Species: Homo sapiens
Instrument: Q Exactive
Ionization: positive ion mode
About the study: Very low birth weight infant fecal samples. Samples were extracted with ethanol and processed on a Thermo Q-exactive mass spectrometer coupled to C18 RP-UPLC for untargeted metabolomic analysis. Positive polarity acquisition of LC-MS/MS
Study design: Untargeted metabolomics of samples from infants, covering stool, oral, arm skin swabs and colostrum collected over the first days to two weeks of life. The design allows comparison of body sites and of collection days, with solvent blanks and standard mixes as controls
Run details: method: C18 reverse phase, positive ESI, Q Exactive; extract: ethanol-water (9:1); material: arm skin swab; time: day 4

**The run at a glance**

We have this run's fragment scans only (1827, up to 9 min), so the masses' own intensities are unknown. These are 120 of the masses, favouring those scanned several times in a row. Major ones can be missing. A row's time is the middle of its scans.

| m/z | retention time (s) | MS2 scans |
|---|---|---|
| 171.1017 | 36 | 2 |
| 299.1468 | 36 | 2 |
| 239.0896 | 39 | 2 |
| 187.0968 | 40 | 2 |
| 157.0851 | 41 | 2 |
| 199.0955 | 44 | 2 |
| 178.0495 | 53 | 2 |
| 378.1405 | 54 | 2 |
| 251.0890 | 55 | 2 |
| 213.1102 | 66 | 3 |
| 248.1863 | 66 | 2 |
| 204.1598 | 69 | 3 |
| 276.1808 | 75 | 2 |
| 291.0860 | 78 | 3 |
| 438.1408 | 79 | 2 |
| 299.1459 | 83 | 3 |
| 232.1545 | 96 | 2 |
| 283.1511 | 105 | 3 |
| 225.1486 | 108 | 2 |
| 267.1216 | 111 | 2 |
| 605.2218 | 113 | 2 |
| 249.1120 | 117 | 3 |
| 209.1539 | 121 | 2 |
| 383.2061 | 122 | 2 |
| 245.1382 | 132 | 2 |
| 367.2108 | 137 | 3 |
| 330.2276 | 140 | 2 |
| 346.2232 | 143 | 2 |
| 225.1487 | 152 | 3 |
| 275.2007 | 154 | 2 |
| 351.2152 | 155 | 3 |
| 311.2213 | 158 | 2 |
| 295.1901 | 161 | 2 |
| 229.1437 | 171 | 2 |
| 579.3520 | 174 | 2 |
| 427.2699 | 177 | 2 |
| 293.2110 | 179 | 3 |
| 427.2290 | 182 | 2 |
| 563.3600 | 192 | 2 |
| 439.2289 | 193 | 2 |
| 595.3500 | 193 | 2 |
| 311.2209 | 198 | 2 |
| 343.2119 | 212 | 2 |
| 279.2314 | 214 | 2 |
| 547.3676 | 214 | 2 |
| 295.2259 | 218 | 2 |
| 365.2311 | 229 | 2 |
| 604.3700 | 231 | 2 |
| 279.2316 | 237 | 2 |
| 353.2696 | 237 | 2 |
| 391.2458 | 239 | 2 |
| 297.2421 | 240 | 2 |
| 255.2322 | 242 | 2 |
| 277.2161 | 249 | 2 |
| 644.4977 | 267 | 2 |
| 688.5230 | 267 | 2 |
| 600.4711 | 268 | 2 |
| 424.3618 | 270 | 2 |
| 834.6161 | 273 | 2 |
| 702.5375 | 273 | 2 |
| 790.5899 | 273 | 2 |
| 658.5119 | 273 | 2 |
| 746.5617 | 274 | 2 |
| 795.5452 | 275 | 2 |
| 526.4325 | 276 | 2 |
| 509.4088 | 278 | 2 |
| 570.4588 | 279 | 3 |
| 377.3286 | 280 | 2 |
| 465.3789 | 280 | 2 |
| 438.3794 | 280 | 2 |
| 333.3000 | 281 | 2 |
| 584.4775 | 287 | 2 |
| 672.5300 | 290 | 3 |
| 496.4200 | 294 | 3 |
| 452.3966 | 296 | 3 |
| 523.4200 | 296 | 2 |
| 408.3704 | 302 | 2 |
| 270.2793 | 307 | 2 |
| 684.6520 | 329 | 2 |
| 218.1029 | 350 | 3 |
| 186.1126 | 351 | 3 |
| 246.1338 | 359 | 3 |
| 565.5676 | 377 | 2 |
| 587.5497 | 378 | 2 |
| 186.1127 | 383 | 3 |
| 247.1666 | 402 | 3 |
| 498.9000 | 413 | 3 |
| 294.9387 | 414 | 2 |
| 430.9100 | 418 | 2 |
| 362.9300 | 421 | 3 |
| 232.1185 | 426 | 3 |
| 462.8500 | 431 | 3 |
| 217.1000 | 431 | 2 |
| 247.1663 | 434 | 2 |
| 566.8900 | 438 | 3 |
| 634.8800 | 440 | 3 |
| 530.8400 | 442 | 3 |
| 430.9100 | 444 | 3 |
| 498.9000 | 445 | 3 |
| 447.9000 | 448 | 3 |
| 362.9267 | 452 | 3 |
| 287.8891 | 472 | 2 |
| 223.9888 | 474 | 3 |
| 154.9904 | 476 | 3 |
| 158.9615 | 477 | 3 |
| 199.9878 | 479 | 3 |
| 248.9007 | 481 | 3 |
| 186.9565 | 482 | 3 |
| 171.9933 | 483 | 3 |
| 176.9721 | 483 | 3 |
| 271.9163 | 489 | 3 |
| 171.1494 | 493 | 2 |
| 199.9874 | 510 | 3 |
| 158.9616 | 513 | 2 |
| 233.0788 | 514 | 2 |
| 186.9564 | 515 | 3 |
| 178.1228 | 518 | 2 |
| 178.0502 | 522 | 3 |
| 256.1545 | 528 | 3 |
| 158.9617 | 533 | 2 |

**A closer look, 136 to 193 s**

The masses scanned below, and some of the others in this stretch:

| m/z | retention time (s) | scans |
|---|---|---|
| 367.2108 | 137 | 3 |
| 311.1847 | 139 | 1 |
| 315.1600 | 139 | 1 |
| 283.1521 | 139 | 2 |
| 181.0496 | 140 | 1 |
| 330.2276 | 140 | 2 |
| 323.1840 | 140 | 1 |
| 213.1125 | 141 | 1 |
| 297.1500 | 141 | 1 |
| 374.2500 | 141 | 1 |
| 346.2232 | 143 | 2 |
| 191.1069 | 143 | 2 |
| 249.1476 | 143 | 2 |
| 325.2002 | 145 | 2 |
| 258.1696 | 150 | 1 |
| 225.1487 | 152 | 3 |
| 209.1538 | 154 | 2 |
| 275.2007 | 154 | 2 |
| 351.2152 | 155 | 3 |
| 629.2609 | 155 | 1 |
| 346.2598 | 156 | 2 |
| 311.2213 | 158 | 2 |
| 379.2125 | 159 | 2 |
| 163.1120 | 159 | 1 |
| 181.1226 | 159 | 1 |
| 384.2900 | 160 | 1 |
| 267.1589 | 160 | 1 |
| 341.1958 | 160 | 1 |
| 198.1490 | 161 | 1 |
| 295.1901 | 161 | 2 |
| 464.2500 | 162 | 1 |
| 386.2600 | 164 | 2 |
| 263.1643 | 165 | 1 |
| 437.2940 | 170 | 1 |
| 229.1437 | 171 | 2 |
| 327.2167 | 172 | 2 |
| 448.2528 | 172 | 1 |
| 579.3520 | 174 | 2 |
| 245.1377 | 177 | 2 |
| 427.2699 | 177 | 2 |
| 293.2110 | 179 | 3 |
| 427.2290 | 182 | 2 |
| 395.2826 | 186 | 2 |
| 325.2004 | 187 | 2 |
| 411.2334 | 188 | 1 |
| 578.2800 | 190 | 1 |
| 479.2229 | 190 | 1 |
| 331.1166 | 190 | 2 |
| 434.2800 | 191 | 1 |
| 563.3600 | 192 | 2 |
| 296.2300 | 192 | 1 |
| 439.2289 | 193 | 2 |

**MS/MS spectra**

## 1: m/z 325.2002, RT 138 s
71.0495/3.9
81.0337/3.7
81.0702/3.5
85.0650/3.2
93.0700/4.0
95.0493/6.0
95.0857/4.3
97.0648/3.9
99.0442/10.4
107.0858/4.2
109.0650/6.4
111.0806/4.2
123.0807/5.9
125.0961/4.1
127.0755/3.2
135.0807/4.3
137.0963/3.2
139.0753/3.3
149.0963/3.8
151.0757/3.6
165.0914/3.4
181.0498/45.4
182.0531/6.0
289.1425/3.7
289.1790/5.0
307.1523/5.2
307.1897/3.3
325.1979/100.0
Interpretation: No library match. Ranked ion formulas (unconfirmed): C18H29O5+, score 0.78. Under C18H29O5+: peaks explained: 307.1897 C18H27O4+, 289.1790 C18H25O3+, 181.0498 C9H9O4+, 165.0914 C10H13O2+, 151.0757 C9H11O2+, 149.0963 C10H13O+, 139.0753 C8H11O2+, 137.0963 C9H13O+, 135.0807 C9H11O+, 127.0755 C7H11O2+, 125.0961 C8H13O+, 111.0806 C7H11O+, 109.0650 C7H9O+, 107.0858 C8H11+, 99.0442 C5H7O2+, 97.0648 C6H9O+, 95.0857 C7H11+, 95.0493 C6H7O+, 93.0700 C7H9+, 85.0650 C5H9O+, 81.0702 C6H9+, 81.0337 C5H5O+, 71.0495 C4H7O+. Precursor loses 2 H2O to 289.1790.

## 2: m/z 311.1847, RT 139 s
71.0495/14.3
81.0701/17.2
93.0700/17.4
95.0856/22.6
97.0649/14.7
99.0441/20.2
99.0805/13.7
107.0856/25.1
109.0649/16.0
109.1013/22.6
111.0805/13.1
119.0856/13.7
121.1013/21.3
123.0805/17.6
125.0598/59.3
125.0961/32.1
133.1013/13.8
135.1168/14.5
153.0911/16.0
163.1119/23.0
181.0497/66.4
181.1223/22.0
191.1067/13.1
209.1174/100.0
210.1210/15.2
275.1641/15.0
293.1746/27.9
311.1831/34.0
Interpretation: Best ion formula, uncertain: C17H27O5+. This scan alone may not settle the call. Confidence 0.71.
Peak formulas, by exact mass: 71.0495 = C4H7O+ | 81.0701 = C6H9+ | 93.0700 = C7H9+ | 95.0856 = C7H11+ | 97.0649 = C6H9O+ | 99.0441 = C5H7O2+ | 99.0805 = C6H11O+ | 107.0856 = C8H11+ | 109.0649 = C7H9O+ | 109.1013 = C8H13+ | 111.0805 = C7H11O+ | 119.0856 = C9H11+ | 121.1013 = C9H13+ | 125.0598 = C7H9O2+ | 125.0961 = C8H13O+ | 133.1013 = C10H13+ | 135.1168 = C10H15+ | 153.0911 = C9H13O2+ | 163.1119 = C11H15O+ | 181.0497 = C9H9O4+ | 181.1223 = C11H17O2+ | 191.1067 = C12H15O2+ | 209.1174 = C12H17O3+ | 275.1641 = C17H23O3+ (loss of 2 H2O) | 293.1746 = C17H25O4+ (loss of H2O) | 311.1831 = precursor

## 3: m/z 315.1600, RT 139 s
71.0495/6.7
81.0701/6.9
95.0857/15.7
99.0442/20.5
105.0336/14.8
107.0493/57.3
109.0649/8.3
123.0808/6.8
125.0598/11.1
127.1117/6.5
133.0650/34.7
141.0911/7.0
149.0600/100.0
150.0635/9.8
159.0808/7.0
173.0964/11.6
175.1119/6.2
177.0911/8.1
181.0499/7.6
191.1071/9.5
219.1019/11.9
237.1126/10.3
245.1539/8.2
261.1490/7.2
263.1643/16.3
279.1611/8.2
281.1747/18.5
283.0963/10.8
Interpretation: Likely Platyphyllonol, O=C(CCc1ccc(O)cc1)CC(O)CCc1ccc(O)cc1 or a close isomer (C19H22O4, [M+H]+). Confidence 0.76.
Peak formulas, by exact mass: 71.0495 = C4H7O+ | 81.0701 = C6H9+ | 95.0857 = C7H11+ | 99.0442 = C5H7O2+ | 105.0336 = C7H5O+ | 107.0493 = C7H7O+ | 109.0649 = C7H9O+ | 125.0598 = C7H9O2+ | 127.1117 = C8H15O+ | 133.0650 = C9H9O+ | 141.0911 = C8H13O2+ | 149.0600 = C9H9O2+ | 159.0808 = C11H11O+ | 173.0964 = C12H13O+ | 175.1119 = C12H15O+ | 177.0911 = C11H13O2+ | 181.0499 = C9H9O4+ | 191.1071 = C12H15O2+ | 219.1019 = C13H15O3+ (loss of C6H8O) | 237.1126 = C13H17O4+ (loss of C6H6) | 245.1539 = C16H21O2+ (loss of C3H2O2) | 261.1490 = C16H21O3+ (loss of C3H2O)
Candidates for C19H22O4 [M+H]+, with the chance of each: 36% Platyphyllonol, O=C(CCc1ccc(O)cc1)CC(O)CCc1ccc(O)cc1 | 64% none of these

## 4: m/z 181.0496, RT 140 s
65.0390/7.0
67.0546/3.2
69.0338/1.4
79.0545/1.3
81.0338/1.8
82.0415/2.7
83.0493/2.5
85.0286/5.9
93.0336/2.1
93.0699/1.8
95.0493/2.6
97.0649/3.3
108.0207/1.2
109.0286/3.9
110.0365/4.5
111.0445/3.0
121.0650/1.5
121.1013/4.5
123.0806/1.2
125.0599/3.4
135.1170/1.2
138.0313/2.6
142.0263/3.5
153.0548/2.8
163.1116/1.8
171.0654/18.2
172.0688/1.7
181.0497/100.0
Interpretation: Tentatively Syringic acid, COc1cc(C(=O)O)cc(OC)c1O (C9H10O5, [M+H-H2O]+). Confidence 0.56.
Peak formulas, by exact mass: 65.0390 = C5H5+ | 67.0546 = C5H7+ | 69.0338 = C4H5O+ | 79.0545 = C6H7+ | 81.0338 = C5H5O+ | 83.0493 = C5H7O+ (loss of C4H2O3) | 85.0286 = C4H5O2+ (loss of C5H4O2) | 93.0336 = C6H5O+ (loss of C3H4O3) | 93.0699 = C7H9+ (loss of C2O4) | 95.0493 = C6H7O+ (loss of C3H2O3) | 97.0649 = C6H9O+ (loss of C3O3) | 109.0286 = C6H5O2+ (loss of C3H4O2) | 110.0365 = C6H6O2+• | 111.0445 = C6H7O2+ (loss of C3H2O2) | 125.0599 = C7H9O2+ (loss of C2O2) | 138.0313 = C7H6O3+• | 142.0263 = C6H6O4+• | 153.0548 = C8H9O3+ (loss of CO) | 181.0497 = precursor
Candidates for C9H10O5 [M+H-H2O]+, with the chance of each: 56% Syringic acid, COc1cc(C(=O)O)cc(OC)c1O | 5% 3-Hydroxy-4,5-dimethoxybenzoic acid, COc1cc(C(=O)O)cc(O)c1OC | 39% none of these

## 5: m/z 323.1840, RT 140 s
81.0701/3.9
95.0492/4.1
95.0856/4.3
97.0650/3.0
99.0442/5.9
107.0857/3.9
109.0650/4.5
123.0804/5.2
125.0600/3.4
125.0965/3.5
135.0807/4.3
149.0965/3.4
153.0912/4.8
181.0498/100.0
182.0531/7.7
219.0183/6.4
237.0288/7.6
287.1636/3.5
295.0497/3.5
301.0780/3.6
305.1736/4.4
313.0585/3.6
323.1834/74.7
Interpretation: Best ion formula, uncertain: C18H27O5+. This scan alone may not settle the call. Confidence 0.84.
Peak formulas, by exact mass: 95.0492 = C6H7O+ | 95.0856 = C7H11+ | 99.0442 = C5H7O2+ | 109.0650 = C7H9O+ | 135.0807 = C9H11O+ | 153.0912 = C9H13O2+ | 181.0498 = C9H9O4+ | 305.1736 = C18H25O4+ (loss of H2O) | 323.1834 = precursor

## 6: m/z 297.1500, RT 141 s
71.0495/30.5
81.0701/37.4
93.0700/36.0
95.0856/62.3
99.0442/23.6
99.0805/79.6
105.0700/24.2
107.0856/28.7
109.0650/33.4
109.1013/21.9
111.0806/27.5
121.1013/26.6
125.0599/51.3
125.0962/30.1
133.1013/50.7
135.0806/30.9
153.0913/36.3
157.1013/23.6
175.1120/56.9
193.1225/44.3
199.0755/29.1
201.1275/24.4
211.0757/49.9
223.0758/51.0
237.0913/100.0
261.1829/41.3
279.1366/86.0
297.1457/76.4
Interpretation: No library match. Ranked ion formulas (unconfirmed): C19H21O3+, score 0.81. Under C19H21O3+: fragment formulas: 279.1366 C19H19O2+, 237.0913 C16H13O2+, 223.0758 C15H11O2+, 211.0757 C14H11O2+, 201.1275 C14H17O+, 199.0755 C13H11O2+, 193.1225 C12H17O2+, 175.1120 C12H15O+, 157.1013 C12H13+, 153.0913 C9H13O2+, 135.0806 C9H11O+, 133.1013 C10H13+, 125.0962 C8H13O+, 125.0599 C7H9O2+, 121.1013 C9H13+, 111.0806 C7H11O+, 109.1013 C8H13+, 109.0650 C7H9O+, 107.0856 C8H11+, 105.0700 C8H9+, 99.0805 C6H11O+, 99.0442 C5H7O2+, 95.0856 C7H11+, 93.0700 C7H9+, 81.0701 C6H9+, 71.0495 C4H7O+.

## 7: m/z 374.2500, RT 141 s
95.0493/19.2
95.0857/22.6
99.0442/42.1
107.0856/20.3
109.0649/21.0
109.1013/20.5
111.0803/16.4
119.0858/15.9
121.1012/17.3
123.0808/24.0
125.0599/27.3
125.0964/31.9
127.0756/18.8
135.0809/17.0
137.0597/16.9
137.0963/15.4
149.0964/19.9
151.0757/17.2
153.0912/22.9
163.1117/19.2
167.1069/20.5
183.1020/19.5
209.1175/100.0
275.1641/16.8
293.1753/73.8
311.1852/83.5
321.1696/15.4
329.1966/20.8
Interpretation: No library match. Formula: undetermined. Low-mass fragments fit 121.1012 C9H13+, 119.0858 C9H11+, 109.1013 C8H13+, 107.0856 C8H11+, 95.0857 C7H11+.

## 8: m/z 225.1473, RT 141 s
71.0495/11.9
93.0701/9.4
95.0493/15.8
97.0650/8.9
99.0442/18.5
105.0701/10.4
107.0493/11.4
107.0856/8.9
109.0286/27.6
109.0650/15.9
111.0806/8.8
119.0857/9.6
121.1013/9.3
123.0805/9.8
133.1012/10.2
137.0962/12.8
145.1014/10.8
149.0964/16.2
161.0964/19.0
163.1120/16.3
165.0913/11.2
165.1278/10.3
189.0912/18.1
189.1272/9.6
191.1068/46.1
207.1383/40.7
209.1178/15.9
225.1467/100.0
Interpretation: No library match. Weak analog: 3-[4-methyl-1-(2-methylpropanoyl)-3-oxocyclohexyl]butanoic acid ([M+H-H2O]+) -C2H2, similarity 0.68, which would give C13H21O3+. Ranked ion formulas (unconfirmed): C13H21O3+, score 0.85. Under C13H21O3+: assigned product ions: 209.1178 C12H17O3+, 207.1383 C13H19O2+, 191.1068 C12H15O2+, 189.1272 C13H17O+, 165.1278 C11H17O+, 165.0913 C10H13O2+, 163.1120 C11H15O+, 161.0964 C11H13O+, 149.0964 C10H13O+, 145.1014 C11H13+, 137.0962 C9H13O+, 133.1012 C10H13+, 121.1013 C9H13+, 119.0857 C9H11+, 111.0806 C7H11O+, 109.0650 C7H9O+, 109.0286 C6H5O2+, 107.0856 C8H11+, 107.0493 C7H7O+, 105.0701 C8H9+, 99.0442 C5H7O2+, 97.0650 C6H9O+, 95.0493 C6H7O+, 93.0701 C7H9+, 71.0495 C4H7O+. Precursor loses 2 H2O to 189.1272.

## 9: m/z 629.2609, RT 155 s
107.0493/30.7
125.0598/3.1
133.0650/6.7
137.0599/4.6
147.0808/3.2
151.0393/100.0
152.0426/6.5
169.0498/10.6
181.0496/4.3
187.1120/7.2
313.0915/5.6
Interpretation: Ion formula C33H41O12+; adduct and structure open. Confidence 0.96.
Peak formulas, by exact mass: 107.0493 = C7H7O+ | 133.0650 = C9H9O+ | 137.0599 = C8H9O2+ | 151.0393 = C8H7O3+ | 169.0498 = C8H9O4+ | 181.0496 = C9H9O4+ | 187.1120 = C13H15O+ | 313.0915 = C14H17O8+

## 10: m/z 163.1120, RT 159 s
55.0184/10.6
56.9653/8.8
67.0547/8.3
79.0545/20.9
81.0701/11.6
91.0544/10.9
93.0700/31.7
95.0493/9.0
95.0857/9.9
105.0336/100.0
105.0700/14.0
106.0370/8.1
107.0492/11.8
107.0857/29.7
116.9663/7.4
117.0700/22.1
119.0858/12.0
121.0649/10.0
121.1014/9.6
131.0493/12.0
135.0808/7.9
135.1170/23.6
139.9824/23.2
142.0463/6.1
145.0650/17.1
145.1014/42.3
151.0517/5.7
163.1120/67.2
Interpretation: Ion formula C11H15O+; adduct and structure open. Confidence 1.00.
Peak formulas, by exact mass: 55.0184 = C3H3O+ | 67.0547 = C5H7+ (loss of C6H8O) | 79.0545 = C6H7+ (loss of C5H8O) | 81.0701 = C6H9+ (loss of C5H6O) | 91.0544 = C7H7+ (loss of C4H8O) | 93.0700 = C7H9+ (loss of C4H6O) | 95.0493 = C6H7O+ (loss of C5H8) | 95.0857 = C7H11+ (loss of C4H4O) | 105.0336 = C7H5O+ (loss of C4H10) | 105.0700 = C8H9+ (loss of C3H6O) | 107.0492 = C7H7O+ (loss of C4H8) | 107.0857 = C8H11+ (loss of C3H4O) | 117.0700 = C9H9+ (loss of C2H6O) | 119.0858 = C9H11+ (loss of C2H4O) | 121.0649 = C8H9O+ (loss of C3H6) | 121.1014 = C9H13+ (loss of C2H2O) | 135.0808 = C9H11O+ (loss of C2H4) | 135.1170 = C10H15+ (loss of CO) | 145.1014 = C11H13+ (loss of H2O) | 163.1120 = precursor

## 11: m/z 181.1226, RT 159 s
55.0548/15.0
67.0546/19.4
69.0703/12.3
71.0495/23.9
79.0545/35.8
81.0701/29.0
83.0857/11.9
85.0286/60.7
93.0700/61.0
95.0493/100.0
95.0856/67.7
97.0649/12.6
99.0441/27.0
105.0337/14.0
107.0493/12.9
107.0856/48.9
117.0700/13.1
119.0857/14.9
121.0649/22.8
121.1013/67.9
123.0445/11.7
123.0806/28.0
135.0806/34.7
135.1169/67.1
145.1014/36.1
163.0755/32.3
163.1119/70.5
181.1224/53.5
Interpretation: Ion formula C11H17O2+; adduct and structure open. Confidence 1.00.
Peak formulas, by exact mass: 55.0548 = C4H7+ | 67.0546 = C5H7+ | 69.0703 = C5H9+ | 71.0495 = C4H7O+ | 79.0545 = C6H7+ | 81.0701 = C6H9+ | 83.0857 = C6H11+ (loss of C5H6O2) | 85.0286 = C4H5O2+ (loss of C7H12) | 93.0700 = C7H9+ (loss of C4H8O2) | 95.0493 = C6H7O+ (loss of C5H10O) | 95.0856 = C7H11+ (loss of C4H6O2) | 97.0649 = C6H9O+ (loss of C5H8O) | 99.0441 = C5H7O2+ (loss of C6H10) | 107.0493 = C7H7O+ (loss of C4H10O) | 107.0856 = C8H11+ (loss of C3H6O2) | 117.0700 = C9H9+ | 119.0857 = C9H11+ (loss of C2H6O2) | 121.0649 = C8H9O+ (loss of C3H8O) | 121.1013 = C9H13+ (loss of C2H4O2) | 123.0445 = C7H7O2+ (loss of C4H10) | 135.0806 = C9H11O+ (loss of C2H6O) | 135.1169 = C10H15+ (loss of CH2O2) | 145.1014 = C11H13+ (loss of 2 H2O) | 163.1119 = C11H15O+ (loss of H2O) | 181.1224 = precursor

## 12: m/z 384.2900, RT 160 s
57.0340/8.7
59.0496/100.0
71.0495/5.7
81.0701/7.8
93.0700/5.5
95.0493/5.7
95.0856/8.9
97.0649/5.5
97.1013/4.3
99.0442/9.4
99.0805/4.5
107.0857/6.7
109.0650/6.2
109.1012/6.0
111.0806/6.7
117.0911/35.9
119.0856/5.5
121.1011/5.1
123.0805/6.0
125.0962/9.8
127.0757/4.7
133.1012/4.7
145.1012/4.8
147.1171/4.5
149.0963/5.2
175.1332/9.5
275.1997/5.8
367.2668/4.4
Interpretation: Precursor ion composition C25H38NO2+; no structure assigned.
Peak formulas, by exact mass: 57.0340 = C3H5O+ | 59.0496 = C3H7O+ | 71.0495 = C4H7O+ | 81.0701 = C6H9+ | 93.0700 = C7H9+ | 95.0493 = C6H7O+ | 95.0856 = C7H11+ | 97.0649 = C6H9O+ | 97.1013 = C7H13+ | 99.0442 = C5H7O2+ | 99.0805 = C6H11O+ | 107.0857 = C8H11+ | 109.0650 = C7H9O+ | 109.1012 = C8H13+ | 111.0806 = C7H11O+ | 117.0911 = C6H13O2+ | 119.0856 = C9H11+ | 121.1011 = C9H13+ | 125.0962 = C8H13O+ | 127.0757 = C7H11O2+ | 133.1012 = C10H13+ | 145.1012 = C11H13+ | 147.1171 = C11H15+ | 149.0963 = C10H13O+ | 275.1997 = C18H27O2+

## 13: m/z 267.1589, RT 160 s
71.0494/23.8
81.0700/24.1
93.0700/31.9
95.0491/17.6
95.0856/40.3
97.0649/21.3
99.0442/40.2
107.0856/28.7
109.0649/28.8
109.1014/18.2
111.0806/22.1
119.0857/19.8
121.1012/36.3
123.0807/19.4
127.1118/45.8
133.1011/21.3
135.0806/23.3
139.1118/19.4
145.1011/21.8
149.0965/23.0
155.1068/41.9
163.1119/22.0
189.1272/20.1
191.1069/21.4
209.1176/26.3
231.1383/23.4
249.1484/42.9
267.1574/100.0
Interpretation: Ion formula C15H23O4+; adduct and structure open. Confidence 0.99.
Peak formulas, by exact mass: 71.0494 = C4H7O+ | 81.0700 = C6H9+ | 93.0700 = C7H9+ | 95.0491 = C6H7O+ | 95.0856 = C7H11+ | 97.0649 = C6H9O+ | 99.0442 = C5H7O2+ | 107.0856 = C8H11+ | 109.0649 = C7H9O+ | 109.1014 = C8H13+ | 111.0806 = C7H11O+ | 119.0857 = C9H11+ | 121.1012 = C9H13+ | 127.1118 = C8H15O+ | 133.1011 = C10H13+ | 135.0806 = C9H11O+ | 139.1118 = C9H15O+ | 145.1011 = C11H13+ | 149.0965 = C10H13O+ | 155.1068 = C9H15O2+ | 163.1119 = C11H15O+ | 189.1272 = C13H17O+ (loss of C2H6O3) | 191.1069 = C12H15O2+ (loss of C3H8O2) | 209.1176 = C12H17O3+ (loss of C3H6O) | 231.1383 = C15H19O2+ (loss of 2 H2O) | 249.1484 = C15H21O3+ (loss of H2O) | 267.1574 = precursor

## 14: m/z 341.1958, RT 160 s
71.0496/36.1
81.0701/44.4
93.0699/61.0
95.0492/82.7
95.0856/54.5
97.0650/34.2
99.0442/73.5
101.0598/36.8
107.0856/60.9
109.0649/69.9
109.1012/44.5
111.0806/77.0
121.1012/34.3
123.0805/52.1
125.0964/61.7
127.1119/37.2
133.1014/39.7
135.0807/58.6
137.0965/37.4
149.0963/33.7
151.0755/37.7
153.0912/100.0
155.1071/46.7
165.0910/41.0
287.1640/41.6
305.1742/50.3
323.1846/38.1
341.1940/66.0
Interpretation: Ion formula C18H29O6+; adduct and structure open. Confidence 0.98.
Peak formulas, by exact mass: 71.0496 = C4H7O+ | 81.0701 = C6H9+ | 93.0699 = C7H9+ | 95.0492 = C6H7O+ | 95.0856 = C7H11+ | 97.0650 = C6H9O+ | 99.0442 = C5H7O2+ | 101.0598 = C5H9O2+ | 107.0856 = C8H11+ | 109.0649 = C7H9O+ | 109.1012 = C8H13+ | 111.0806 = C7H11O+ | 121.1012 = C9H13+ | 125.0964 = C8H13O+ | 127.1119 = C8H15O+ | 133.1014 = C10H13+ | 135.0807 = C9H11O+ | 137.0965 = C9H13O+ | 149.0963 = C10H13O+ | 151.0755 = C9H11O2+ | 153.0912 = C9H13O2+ | 155.1071 = C9H15O2+ | 165.0910 = C10H13O2+ | 287.1640 = C18H23O3+ (loss of 3 H2O) | 305.1742 = C18H25O4+ (loss of 2 H2O) | 323.1846 = C18H27O5+ (loss of H2O) | 341.1940 = precursor

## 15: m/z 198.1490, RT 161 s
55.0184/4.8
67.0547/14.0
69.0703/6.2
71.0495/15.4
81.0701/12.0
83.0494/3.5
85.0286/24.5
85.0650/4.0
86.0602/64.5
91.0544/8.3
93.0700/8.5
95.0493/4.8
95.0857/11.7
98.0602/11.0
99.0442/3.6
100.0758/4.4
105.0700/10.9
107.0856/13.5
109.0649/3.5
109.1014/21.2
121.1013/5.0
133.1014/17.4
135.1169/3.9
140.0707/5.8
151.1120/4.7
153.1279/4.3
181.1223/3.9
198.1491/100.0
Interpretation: Best ion formula, uncertain: C11H20NO2+. Confidence 0.81.
Peak formulas, by exact mass: 55.0184 = C3H3O+ | 67.0547 = C5H7+ | 69.0703 = C5H9+ | 71.0495 = C4H7O+ | 81.0701 = C6H9+ | 83.0494 = C5H7O+ | 85.0286 = C4H5O2+ | 85.0650 = C5H9O+ | 86.0602 = C4H8NO+ | 91.0544 = C7H7+ | 93.0700 = C7H9+ | 95.0493 = C6H7O+ | 95.0857 = C7H11+ | 98.0602 = C5H8NO+ | 99.0442 = C5H7O2+ (loss of C6H13N) | 100.0758 = C5H10NO+ (loss of C6H10O) | 105.0700 = C8H9+ | 107.0856 = C8H11+ (loss of C3H9NO2) | 109.0649 = C7H9O+ (loss of C4H11NO) | 109.1014 = C8H13+ (loss of C3H7NO2) | 121.1013 = C9H13+ (loss of C2H7NO2) | 133.1014 = C10H13+ | 135.1169 = C10H15+ (loss of CH5NO2) | 140.0707 = C7H10NO2+ (loss of C4H10) | 151.1120 = C10H15O+ (loss of CH5NO) | 153.1279 = C10H17O+ (loss of CH3NO) | 181.1223 = C11H17O2+ (loss of NH3) | 198.1491 = precursor

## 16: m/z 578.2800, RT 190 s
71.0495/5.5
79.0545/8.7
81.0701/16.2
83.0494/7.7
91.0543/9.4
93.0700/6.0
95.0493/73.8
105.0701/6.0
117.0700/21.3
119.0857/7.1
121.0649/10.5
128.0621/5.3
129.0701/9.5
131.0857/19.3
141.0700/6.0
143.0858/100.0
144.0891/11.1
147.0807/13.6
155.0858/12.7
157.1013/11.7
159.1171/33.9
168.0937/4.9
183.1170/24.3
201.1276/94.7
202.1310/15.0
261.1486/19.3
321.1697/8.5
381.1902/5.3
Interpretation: Ion C26H44NO13+, likely [M+NH4]+ of C26H40O13; structure open. Confidence 0.88.
Peak formulas, by exact mass: 71.0495 = C4H7O+ | 79.0545 = C6H7+ | 81.0701 = C6H9+ | 83.0494 = C5H7O+ | 91.0543 = C7H7+ | 93.0700 = C7H9+ | 95.0493 = C6H7O+ | 105.0701 = C8H9+ | 117.0700 = C9H9+ | 119.0857 = C9H11+ | 121.0649 = C8H9O+ | 129.0701 = C10H9+ | 131.0857 = C10H11+ | 141.0700 = C11H9+ | 143.0858 = C11H11+ | 147.0807 = C10H11O+ | 155.0858 = C12H11+ | 157.1013 = C12H13+ | 159.1171 = C12H15+ | 183.1170 = C14H15+ | 201.1276 = C14H17O+ | 261.1486 = C16H21O3+ | 321.1697 = C18H25O5+ | 381.1902 = C20H29O7+

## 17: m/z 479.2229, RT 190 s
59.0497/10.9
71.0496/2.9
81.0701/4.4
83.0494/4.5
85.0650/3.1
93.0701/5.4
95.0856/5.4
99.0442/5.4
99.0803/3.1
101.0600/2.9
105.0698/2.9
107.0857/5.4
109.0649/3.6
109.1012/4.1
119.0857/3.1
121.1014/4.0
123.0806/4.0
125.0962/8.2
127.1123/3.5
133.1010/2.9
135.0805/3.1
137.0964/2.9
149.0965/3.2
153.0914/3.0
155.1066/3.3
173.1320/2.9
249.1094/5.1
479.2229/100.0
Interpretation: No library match. Ranked ion formulas (unconfirmed): C32H31O4+, score 0.32; C20H35N2O11+, score 0.21. Low-mass fragments fit 133.1010 C10H13+, 121.1014 C9H13+, 119.0857 C9H11+, 109.1012 C8H13+, 107.0857 C8H11+, 105.0698 C8H9+, 95.0856 C7H11+, 93.0701 C7H9+, 81.0701 C6H9+, 59.0497 C3H7O+.

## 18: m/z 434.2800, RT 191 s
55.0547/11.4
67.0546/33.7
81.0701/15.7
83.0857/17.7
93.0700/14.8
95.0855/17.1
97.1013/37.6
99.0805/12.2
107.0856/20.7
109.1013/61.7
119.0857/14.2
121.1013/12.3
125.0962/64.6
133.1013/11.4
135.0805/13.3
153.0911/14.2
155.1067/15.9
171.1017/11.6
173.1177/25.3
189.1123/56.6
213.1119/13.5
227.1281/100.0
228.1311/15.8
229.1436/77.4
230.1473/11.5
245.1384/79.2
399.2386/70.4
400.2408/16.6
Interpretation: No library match. Formula: undetermined. Low-mass fragments fit 133.1013 C10H13+, 121.1013 C9H13+, 119.0857 C9H11+, 109.1013 C8H13+, 107.0856 C8H11+, 97.1013 C7H13+, 95.0855 C7H11+, 93.0700 C7H9+, 83.0857 C6H11+, 81.0701 C6H9+, 67.0546 C5H7+, 55.0547 C4H7+.

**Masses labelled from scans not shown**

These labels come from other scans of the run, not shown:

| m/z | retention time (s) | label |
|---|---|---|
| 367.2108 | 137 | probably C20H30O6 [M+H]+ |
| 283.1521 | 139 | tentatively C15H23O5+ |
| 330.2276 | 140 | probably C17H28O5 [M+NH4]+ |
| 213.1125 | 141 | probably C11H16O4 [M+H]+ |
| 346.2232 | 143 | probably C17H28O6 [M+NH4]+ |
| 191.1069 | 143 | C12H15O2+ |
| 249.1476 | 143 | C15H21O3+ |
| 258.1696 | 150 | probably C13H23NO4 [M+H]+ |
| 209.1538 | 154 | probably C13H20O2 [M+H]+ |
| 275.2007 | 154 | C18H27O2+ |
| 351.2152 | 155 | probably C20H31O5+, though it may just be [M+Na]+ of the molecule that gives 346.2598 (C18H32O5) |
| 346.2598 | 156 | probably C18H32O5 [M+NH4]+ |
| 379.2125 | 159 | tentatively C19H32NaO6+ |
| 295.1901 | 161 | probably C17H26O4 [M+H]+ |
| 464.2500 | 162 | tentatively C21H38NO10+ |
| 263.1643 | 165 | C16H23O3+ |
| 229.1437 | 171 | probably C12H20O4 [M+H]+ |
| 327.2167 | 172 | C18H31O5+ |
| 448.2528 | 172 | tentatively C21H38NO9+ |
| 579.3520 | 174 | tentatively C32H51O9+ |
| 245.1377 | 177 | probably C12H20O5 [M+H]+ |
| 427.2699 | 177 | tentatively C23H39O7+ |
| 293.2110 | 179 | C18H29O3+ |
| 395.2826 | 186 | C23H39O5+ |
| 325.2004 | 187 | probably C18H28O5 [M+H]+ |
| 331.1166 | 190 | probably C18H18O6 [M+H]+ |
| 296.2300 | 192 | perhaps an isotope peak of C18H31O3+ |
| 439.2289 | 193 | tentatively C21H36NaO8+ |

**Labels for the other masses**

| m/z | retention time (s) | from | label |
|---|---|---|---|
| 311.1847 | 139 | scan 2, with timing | probably [M+H-H2O]+ of the molecule that gives 346.2232 (C17H28O6) |
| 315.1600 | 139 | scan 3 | likely Platyphyllonol or an isomer, C19H22O4 [M+H]+ |
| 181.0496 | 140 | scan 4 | tentatively Syringic acid, C9H10O5 [M+H-H2O]+ |
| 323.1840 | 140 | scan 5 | tentatively C18H27O5+ |
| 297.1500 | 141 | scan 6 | not assigned |
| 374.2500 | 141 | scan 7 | not assigned |
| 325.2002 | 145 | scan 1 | not assigned |
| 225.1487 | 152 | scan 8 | not assigned |
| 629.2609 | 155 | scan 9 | C33H41O12+ |
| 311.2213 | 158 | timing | probably [M+H-H2O]+ of the molecule that gives 346.2598 (C18H32O5) |
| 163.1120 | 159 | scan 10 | C11H15O+ |
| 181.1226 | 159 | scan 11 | C11H17O2+ |
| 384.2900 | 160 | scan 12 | C25H38NO2+ |
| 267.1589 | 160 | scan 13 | C15H23O4+ |
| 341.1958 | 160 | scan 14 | C18H29O6+ |
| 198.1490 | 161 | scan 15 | tentatively C11H20NO2+ |
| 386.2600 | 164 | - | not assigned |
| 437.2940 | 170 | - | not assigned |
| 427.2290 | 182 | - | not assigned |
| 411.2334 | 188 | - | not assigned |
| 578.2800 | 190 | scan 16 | probably C26H40O13 [M+NH4]+ |
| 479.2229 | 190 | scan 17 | not assigned |
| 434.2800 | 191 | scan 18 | not assigned |
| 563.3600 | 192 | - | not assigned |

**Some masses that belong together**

- At 143 s, 2 masses probably come from one molecule, C17H28O6: 346.2232 [M+NH4]+ and 311.1847 [M+H-H2O]+.
- At 156 s, 2 masses probably come from one molecule, C18H32O5: 346.2598 [M+NH4]+ and 311.2213 [M+H-H2O]+.